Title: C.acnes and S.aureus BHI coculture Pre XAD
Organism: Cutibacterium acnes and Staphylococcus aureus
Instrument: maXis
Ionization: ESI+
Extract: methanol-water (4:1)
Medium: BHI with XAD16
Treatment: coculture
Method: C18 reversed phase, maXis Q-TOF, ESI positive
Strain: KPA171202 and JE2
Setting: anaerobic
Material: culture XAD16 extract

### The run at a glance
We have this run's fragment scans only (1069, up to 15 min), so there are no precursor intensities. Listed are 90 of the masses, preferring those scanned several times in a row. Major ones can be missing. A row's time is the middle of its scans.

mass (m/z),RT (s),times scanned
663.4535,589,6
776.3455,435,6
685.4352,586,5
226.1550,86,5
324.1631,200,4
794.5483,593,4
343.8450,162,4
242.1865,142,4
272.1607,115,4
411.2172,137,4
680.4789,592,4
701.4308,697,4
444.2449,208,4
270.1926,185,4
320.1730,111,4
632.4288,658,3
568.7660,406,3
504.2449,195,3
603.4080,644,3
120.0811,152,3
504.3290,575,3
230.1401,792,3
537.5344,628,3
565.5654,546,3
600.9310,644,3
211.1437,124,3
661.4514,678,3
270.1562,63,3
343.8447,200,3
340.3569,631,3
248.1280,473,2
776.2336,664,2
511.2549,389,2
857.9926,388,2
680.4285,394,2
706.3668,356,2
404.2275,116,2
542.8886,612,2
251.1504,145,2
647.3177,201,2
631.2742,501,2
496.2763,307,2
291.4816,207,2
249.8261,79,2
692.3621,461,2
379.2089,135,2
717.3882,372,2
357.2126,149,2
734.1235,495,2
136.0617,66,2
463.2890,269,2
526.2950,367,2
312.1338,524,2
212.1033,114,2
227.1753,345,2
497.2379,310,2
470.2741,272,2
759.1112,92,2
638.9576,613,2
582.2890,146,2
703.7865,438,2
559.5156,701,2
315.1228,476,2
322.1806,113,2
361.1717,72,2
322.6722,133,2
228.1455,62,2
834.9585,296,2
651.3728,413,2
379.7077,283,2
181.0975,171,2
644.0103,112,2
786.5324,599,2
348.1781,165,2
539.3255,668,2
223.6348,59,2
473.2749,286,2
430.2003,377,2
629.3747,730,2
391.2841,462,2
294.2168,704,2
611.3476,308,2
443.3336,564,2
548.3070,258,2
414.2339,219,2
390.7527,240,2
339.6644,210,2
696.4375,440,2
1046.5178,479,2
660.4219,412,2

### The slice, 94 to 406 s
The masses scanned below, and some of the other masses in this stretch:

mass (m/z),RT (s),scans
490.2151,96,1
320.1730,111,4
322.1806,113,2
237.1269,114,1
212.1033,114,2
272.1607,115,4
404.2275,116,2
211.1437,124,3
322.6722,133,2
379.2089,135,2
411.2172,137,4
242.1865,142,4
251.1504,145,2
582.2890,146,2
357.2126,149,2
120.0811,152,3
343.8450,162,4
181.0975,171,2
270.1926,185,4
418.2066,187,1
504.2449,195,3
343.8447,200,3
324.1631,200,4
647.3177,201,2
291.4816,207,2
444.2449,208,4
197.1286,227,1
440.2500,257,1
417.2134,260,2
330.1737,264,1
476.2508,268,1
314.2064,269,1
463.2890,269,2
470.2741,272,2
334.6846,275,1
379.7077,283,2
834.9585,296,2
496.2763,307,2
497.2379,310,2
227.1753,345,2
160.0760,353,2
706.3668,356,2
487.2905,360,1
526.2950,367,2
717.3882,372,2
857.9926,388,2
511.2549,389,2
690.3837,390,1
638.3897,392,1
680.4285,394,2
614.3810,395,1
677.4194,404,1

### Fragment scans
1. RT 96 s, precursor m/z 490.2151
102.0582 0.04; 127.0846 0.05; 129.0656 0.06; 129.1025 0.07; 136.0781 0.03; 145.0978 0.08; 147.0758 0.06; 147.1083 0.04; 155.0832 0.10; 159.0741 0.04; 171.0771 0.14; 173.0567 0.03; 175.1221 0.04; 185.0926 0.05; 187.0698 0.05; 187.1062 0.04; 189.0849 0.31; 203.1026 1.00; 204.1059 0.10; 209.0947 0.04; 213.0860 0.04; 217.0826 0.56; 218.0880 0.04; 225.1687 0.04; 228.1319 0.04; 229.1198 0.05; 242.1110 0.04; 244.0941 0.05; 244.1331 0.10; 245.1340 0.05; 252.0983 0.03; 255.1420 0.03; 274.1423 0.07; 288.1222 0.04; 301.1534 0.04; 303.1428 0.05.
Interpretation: Ion formula probably C19H32N5O10+. Confidence 0.69.
Peaks: 129.0656 C5H9N2O2+; 129.1025 C6H13N2O+; 145.0978 C6H13N2O2+; 147.0758 C5H11N2O3+; 171.0771 C7H11N2O3+; 185.0926 C8H13N2O3+; 203.1026 C8H15N2O4+; 217.0826 C8H13N2O5+; 244.1331 C15H18NO2+; 301.1534 C17H21N2O3+

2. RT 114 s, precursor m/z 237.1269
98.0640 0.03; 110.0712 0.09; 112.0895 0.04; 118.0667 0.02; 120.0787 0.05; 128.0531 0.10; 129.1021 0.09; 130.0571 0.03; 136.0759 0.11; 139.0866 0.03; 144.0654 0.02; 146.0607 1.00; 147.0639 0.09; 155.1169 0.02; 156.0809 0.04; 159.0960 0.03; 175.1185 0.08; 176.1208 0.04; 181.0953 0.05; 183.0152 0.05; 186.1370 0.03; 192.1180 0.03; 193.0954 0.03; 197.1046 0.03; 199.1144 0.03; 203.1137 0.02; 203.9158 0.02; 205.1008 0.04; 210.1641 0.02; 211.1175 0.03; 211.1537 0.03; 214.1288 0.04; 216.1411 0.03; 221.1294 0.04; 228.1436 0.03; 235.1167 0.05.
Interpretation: Small ions: 129.1021 C6H13N2O+. No formula scored well. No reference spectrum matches.

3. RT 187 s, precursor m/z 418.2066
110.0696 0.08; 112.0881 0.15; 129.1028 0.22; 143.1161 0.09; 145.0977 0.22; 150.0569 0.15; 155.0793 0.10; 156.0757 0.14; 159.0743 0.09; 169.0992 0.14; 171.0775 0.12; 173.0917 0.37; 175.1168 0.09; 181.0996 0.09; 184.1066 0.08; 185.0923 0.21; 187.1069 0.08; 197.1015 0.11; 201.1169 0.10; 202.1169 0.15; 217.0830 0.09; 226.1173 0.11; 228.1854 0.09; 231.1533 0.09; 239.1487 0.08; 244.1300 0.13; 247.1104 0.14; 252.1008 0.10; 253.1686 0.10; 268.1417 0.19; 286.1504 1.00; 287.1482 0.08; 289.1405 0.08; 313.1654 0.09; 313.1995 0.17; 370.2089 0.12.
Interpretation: Small ions: 173.0917 C7H13N2O3+, 129.1028 C6H13N2O+. No formula scored well. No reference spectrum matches.

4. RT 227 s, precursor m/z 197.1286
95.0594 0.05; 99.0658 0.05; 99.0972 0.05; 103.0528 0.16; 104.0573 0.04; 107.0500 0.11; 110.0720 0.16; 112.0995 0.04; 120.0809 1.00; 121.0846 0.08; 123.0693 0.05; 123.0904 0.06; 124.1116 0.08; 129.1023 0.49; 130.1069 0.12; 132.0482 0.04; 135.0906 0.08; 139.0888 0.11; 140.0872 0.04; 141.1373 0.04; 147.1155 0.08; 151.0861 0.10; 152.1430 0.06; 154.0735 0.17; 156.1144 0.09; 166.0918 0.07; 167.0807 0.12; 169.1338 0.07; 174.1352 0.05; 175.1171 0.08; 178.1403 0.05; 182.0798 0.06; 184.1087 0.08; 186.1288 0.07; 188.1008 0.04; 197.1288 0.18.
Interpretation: Ion formula probably C10H17N2O2+. Confidence 0.83.
Peaks: 95.0594 C5H7N2+ loss of C5H10O2; 107.0500 C7H7O+ loss of C3H10N2O; 120.0809 C8H10N+ loss of C2H7NO2; 124.1116 C8H14N+ loss of C2H3NO2; 129.1023 C6H13N2O+ loss of C4H4O; 151.0861 C8H11N2O+ loss of C2H6O; 154.0735 C7H10N2O2+•; 167.0807 C8H11N2O2+ loss of C2H6; 169.1338 C9H17N2O+ loss of CO; 197.1288 C10H17N2O2+ precursor

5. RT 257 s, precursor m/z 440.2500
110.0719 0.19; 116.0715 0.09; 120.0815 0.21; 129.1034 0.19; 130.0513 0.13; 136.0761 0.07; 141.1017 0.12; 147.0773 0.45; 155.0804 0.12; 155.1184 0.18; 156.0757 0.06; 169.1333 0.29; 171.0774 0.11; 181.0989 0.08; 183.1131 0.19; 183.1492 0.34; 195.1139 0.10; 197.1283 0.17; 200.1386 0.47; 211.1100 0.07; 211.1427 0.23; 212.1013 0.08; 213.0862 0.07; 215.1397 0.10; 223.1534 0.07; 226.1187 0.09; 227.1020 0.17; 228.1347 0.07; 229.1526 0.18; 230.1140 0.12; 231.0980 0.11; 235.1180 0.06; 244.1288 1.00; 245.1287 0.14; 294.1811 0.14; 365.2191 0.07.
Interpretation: Ion formula probably C20H34N5O6+. Confidence 0.51.
Peaks: 110.0719 C5H8N3+; 116.0715 C5H10NO2+; 120.0815 C8H10N+; 136.0761 C8H10NO+; 141.1017 C7H13N2O+; 147.0773 C5H11N2O3+; 155.0804 C5H9N5O+•; 155.1184 C8H15N2O+; 169.1333 C9H17N2O+; 183.1131 C9H15N2O2+; 183.1492 C10H19N2O+; 197.1283 C10H17N2O2+; 200.1386 C9H18N3O2+; 211.1427 C9H17N5O+•; 213.0862 C9H13N2O4+; 215.1397 C10H19N2O3+; 223.1534 C10H23O5+; 226.1187 C10H16N3O3+; 227.1020 C10H15N2O4+; 228.1347 C10H18N3O3+; 230.1140 C9H16N3O4+; 231.0980 C9H15N2O5+; 244.1288 C10H18N3O4+ loss of C10H16N2O2; 245.1287 C14H17N2O2+ loss of C6H17N3O4; 294.1811 C15H24N3O3+ loss of C5H10N2O3; 365.2191 C18H29N4O4+ loss of C2H5NO2

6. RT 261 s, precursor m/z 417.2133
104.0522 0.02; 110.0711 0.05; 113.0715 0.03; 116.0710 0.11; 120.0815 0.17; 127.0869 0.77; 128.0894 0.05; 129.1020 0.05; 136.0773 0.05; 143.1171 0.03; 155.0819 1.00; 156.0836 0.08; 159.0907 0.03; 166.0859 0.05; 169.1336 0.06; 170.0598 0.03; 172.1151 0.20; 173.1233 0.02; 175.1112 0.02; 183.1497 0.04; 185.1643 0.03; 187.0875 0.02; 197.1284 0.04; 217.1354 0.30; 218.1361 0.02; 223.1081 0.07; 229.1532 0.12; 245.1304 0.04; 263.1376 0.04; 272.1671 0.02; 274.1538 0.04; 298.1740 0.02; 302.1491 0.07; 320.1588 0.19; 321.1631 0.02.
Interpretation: Small ions: 169.1336 C9H17N2O+, 155.0819 C7H11N2O2+, 127.0869 C6H11N2O+, 120.0815 C8H10N+, 116.0710 C5H10NO2+, 110.0711 C5H8N3+. No formula scored well. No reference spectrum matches.

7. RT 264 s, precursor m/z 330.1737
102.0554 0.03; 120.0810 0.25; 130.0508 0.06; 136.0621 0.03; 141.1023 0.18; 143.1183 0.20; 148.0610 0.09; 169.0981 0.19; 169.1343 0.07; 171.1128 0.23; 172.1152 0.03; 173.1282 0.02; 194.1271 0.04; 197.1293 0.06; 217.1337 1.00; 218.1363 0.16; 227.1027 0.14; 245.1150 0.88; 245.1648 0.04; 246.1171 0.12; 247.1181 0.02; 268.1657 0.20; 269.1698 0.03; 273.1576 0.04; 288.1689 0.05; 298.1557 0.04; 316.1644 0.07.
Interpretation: Small ions: 171.1128 C8H15N2O2+, 143.1183 C7H15N2O+, 141.1023 C7H13N2O+, 120.0810 C8H10N+. No formula scored well. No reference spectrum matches.

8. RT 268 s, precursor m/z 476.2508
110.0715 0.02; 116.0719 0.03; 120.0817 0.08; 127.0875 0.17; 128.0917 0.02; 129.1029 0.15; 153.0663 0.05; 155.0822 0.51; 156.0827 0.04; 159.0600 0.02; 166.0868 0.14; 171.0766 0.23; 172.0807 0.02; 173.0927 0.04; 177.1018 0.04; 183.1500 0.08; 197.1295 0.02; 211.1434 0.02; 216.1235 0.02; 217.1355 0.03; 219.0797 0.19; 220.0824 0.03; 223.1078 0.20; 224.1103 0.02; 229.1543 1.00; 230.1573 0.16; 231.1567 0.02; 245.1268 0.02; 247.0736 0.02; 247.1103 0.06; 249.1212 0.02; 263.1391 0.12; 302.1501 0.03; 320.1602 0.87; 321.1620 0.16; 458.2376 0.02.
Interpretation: Ion formula probably C23H34N5O6+. Confidence 0.51.
Peaks: 120.0817 C8H10N+; 127.0875 C6H11N2O+; 129.1029 C6H13N2O+; 153.0663 C7H9N2O2+; 155.0822 C7H11N2O2+; 166.0868 C9H12NO2+; 171.0766 C7H11N2O3+; 173.0927 C7H13N2O3+; 177.1018 C10H13N2O+; 183.1500 C10H19N2O+; 219.0797 C16H11O+; 223.1078 C11H15N2O3+; 229.1543 C11H21N2O3+; 263.1391 C14H19N2O3+; 320.1602 C16H22N3O4+ loss of C7H12N2O2

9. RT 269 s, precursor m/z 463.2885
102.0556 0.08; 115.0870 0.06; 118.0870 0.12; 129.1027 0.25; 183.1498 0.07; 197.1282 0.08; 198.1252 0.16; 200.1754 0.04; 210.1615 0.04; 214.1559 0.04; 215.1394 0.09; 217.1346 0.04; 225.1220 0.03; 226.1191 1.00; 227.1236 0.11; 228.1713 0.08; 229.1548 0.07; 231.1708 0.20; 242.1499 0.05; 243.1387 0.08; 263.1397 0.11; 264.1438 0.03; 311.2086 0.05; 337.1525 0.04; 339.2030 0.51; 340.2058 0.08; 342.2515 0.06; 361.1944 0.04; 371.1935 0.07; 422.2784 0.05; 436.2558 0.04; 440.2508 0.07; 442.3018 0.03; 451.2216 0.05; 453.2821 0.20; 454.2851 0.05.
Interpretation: Small ions: 129.1027 C6H13N2O+, 118.0870 C5H12NO2+, 115.0870 C5H11N2O+, 102.0556 C4H8NO2+. No formula scored well. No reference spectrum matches.

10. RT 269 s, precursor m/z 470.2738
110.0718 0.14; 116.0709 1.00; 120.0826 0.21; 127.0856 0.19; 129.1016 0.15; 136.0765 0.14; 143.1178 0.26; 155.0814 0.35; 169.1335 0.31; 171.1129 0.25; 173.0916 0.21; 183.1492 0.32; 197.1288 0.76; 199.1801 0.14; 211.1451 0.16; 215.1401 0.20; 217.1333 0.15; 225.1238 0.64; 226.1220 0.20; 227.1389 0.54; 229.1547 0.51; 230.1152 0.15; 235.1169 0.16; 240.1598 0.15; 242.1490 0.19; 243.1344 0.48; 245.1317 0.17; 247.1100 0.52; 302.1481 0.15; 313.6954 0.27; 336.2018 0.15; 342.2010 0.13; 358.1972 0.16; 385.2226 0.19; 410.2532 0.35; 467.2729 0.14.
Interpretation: Precursor loses C2H4O2 to 410.2532. Small ions: 173.0916 C7H13N2O3+, 171.1129 C8H15N2O2+, 169.1335 C9H17N2O+, 155.0814 C7H11N2O2+, 143.1178 C7H15N2O+, 136.0765 C8H10NO+, 116.0709 C5H10NO2+. No formula scored well. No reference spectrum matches.

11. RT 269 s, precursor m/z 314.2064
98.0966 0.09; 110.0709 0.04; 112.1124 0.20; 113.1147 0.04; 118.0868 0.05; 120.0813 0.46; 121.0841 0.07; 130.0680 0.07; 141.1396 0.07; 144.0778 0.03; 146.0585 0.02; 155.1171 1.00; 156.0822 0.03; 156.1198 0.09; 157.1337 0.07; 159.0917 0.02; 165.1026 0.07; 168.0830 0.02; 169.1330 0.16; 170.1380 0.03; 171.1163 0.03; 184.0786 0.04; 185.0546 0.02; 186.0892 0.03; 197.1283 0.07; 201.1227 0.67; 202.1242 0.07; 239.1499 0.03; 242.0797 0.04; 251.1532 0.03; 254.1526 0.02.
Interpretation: Ion formula probably C15H28N3O4+. Confidence 0.80.
Peaks: 98.0966 C6H12N+; 112.1124 C7H14N+; 118.0868 C5H12NO2+ loss of C10H16N2O2; 120.0813 C8H10N+ loss of C7H18N2O4; 155.1171 C8H15N2O+ loss of C7H13NO3; 157.1337 C8H17N2O+ loss of C7H11NO3; 165.1026 C9H13N2O+ loss of C6H15NO3; 169.1330 C9H17N2O+ loss of C6H11NO3; 197.1283 C10H17N2O2+ loss of C5H11NO2; 201.1227 C9H17N2O3+ loss of C6H11NO

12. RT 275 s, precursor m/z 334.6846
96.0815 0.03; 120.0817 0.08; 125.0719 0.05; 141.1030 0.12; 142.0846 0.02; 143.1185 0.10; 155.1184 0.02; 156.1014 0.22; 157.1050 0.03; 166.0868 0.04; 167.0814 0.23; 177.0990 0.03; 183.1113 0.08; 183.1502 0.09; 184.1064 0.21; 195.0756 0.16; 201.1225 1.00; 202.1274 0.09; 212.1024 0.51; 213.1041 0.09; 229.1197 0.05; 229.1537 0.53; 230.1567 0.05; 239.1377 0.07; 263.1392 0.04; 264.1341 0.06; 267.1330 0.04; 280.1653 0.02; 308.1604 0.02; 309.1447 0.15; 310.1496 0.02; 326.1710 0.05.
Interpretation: No formula scored well. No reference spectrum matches.

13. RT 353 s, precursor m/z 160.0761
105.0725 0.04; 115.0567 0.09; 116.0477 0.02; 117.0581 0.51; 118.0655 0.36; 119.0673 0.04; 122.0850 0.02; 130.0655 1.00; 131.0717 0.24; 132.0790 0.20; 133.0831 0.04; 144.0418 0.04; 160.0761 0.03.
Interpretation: Likely Indole-3-acetaldehyde, O=CCc1c[nH]c2ccccc12 or a close isomer (C10H9NO, [M+H]+). Confidence 0.71. Likely class: Indoles and derivatives.
Chance of each structure for C10H9NO [M+H]+: Indole-3-acetaldehyde, O=CCc1c[nH]c2ccccc12: 0.37; none of these: 0.63
Peaks: 117.0581 C8H7N+•; 118.0655 C8H8N+ loss of C2H2O; 130.0655 C9H8N+ loss of CH2O; 160.0761 C10H10NO+ precursor

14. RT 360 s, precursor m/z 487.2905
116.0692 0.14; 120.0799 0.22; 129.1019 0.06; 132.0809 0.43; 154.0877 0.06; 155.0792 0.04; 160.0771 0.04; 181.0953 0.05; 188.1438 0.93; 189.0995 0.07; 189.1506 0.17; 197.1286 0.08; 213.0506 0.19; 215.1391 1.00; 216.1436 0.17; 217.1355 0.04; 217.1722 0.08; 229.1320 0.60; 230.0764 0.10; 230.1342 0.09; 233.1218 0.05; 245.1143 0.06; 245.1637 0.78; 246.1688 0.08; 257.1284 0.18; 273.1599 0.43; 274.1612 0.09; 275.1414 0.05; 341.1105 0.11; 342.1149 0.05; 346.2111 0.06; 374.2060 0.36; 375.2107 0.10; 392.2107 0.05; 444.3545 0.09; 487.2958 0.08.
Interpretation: C26H39N4O5+; most likely C26H38N4O5 as [M+H]+. No structure assigned. Confidence 0.75.
Peaks: 120.0799 C8H10N+; 129.1019 C6H13N2O+; 132.0809 C9H10N+; 188.1438 C13H18N+; 189.1506 C13H19N+•; 197.1286 C10H17N2O2+; 213.0506 C8H9N2O5+; 215.1391 C10H19N2O3+; 230.0764 C8H12N3O5+; 245.1143 C10H17N2O5+; 245.1637 C15H21N2O+; 257.1284 C15H17N2O2+; 273.1599 C16H21N2O2+; 346.2111 C19H28N3O3+ loss of C7H11NO2; 374.2060 C20H28N3O4+ loss of C6H11NO; 487.2958 C26H39N4O5+ precursor

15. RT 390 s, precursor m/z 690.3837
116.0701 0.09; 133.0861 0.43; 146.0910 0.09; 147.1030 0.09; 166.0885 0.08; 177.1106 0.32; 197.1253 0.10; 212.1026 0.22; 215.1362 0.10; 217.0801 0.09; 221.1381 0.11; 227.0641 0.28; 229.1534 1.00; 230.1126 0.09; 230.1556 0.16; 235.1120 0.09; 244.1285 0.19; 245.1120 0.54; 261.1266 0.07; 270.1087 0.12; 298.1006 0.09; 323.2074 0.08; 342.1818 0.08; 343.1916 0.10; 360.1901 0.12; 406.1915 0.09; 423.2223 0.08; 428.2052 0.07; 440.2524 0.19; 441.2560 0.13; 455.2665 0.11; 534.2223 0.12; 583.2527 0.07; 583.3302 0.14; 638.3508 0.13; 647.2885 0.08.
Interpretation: Small ions: 133.0861 C6H13O3+, 116.0701 C5H10NO2+. No formula scored well. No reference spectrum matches.

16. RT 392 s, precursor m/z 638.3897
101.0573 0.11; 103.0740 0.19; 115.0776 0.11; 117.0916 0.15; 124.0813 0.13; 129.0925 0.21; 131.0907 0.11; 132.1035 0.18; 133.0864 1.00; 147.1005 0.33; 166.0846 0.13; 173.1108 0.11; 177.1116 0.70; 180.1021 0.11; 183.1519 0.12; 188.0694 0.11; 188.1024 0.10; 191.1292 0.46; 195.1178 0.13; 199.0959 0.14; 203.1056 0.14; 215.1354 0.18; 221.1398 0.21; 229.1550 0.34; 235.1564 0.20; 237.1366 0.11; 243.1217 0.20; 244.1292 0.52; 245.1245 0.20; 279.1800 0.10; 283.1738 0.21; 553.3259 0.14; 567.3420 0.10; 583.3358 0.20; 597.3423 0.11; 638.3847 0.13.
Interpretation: Small ions: 133.0864 C6H13O3+, 117.0916 C6H13O2+. No formula scored well. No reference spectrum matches.

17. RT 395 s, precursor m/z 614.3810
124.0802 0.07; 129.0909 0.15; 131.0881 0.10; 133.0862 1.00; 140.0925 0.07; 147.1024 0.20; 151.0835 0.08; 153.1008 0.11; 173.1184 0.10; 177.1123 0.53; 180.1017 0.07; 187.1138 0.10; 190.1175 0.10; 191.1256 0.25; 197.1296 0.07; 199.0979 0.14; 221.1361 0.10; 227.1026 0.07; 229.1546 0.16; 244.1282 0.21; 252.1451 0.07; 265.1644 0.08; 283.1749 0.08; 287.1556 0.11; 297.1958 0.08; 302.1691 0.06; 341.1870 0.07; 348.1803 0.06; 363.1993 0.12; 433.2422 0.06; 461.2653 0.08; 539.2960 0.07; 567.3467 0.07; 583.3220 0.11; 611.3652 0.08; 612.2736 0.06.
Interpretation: Small ions: 140.0925 C5H10N5+, 133.0862 C6H13O3+, 129.0909 C7H13O2+. No formula scored well. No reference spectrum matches.

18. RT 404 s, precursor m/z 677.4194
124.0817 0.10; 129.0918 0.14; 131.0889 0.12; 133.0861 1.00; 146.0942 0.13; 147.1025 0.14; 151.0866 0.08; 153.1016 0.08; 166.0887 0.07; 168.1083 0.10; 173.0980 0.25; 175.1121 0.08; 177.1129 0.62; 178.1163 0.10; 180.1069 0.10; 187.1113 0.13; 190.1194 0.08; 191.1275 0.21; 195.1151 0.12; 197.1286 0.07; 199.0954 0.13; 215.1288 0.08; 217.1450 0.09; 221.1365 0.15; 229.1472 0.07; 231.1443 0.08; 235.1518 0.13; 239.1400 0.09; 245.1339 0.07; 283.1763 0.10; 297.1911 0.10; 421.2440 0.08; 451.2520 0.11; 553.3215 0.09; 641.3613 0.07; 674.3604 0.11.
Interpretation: Small ions: 151.0866 C8H11N2O+, 133.0861 C6H13O3+. No formula scored well. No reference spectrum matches.

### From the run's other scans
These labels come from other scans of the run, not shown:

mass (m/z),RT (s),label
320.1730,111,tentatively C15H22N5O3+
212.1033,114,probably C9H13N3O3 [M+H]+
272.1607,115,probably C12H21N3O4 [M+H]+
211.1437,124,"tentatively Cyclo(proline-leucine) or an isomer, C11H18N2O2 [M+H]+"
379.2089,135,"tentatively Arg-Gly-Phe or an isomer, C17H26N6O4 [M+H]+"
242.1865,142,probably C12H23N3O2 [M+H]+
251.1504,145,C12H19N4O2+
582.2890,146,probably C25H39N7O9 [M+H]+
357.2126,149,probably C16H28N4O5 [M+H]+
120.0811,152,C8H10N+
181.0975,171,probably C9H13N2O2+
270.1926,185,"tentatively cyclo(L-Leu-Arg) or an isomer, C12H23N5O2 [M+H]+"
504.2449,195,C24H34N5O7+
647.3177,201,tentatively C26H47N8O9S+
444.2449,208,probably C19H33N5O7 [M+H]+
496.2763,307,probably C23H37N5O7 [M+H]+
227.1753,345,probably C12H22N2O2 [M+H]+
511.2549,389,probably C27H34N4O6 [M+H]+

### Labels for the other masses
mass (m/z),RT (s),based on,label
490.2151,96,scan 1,tentatively C19H32N5O10+
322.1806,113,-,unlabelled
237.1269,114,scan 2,unlabelled
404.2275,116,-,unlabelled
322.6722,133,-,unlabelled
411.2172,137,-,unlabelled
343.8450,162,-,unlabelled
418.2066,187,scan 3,unlabelled
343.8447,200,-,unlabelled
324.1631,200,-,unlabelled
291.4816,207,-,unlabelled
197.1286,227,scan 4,tentatively C10H17N2O2+
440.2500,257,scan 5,tentatively C20H34N5O6+
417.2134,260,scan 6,unlabelled
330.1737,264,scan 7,unlabelled
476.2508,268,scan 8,tentatively C23H34N5O6+
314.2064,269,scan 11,tentatively C15H28N3O4+
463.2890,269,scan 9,unlabelled
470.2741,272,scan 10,unlabelled
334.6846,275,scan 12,unlabelled
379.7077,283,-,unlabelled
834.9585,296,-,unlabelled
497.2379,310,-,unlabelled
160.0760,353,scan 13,"likely Indole-3-acetaldehyde or an isomer, C10H9NO [M+H]+"
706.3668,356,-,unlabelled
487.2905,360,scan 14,probably C26H38N4O5 [M+H]+
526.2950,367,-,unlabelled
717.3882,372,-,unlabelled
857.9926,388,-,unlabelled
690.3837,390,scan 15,unlabelled
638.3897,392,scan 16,unlabelled
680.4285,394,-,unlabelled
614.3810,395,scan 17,unlabelled
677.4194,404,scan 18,unlabelled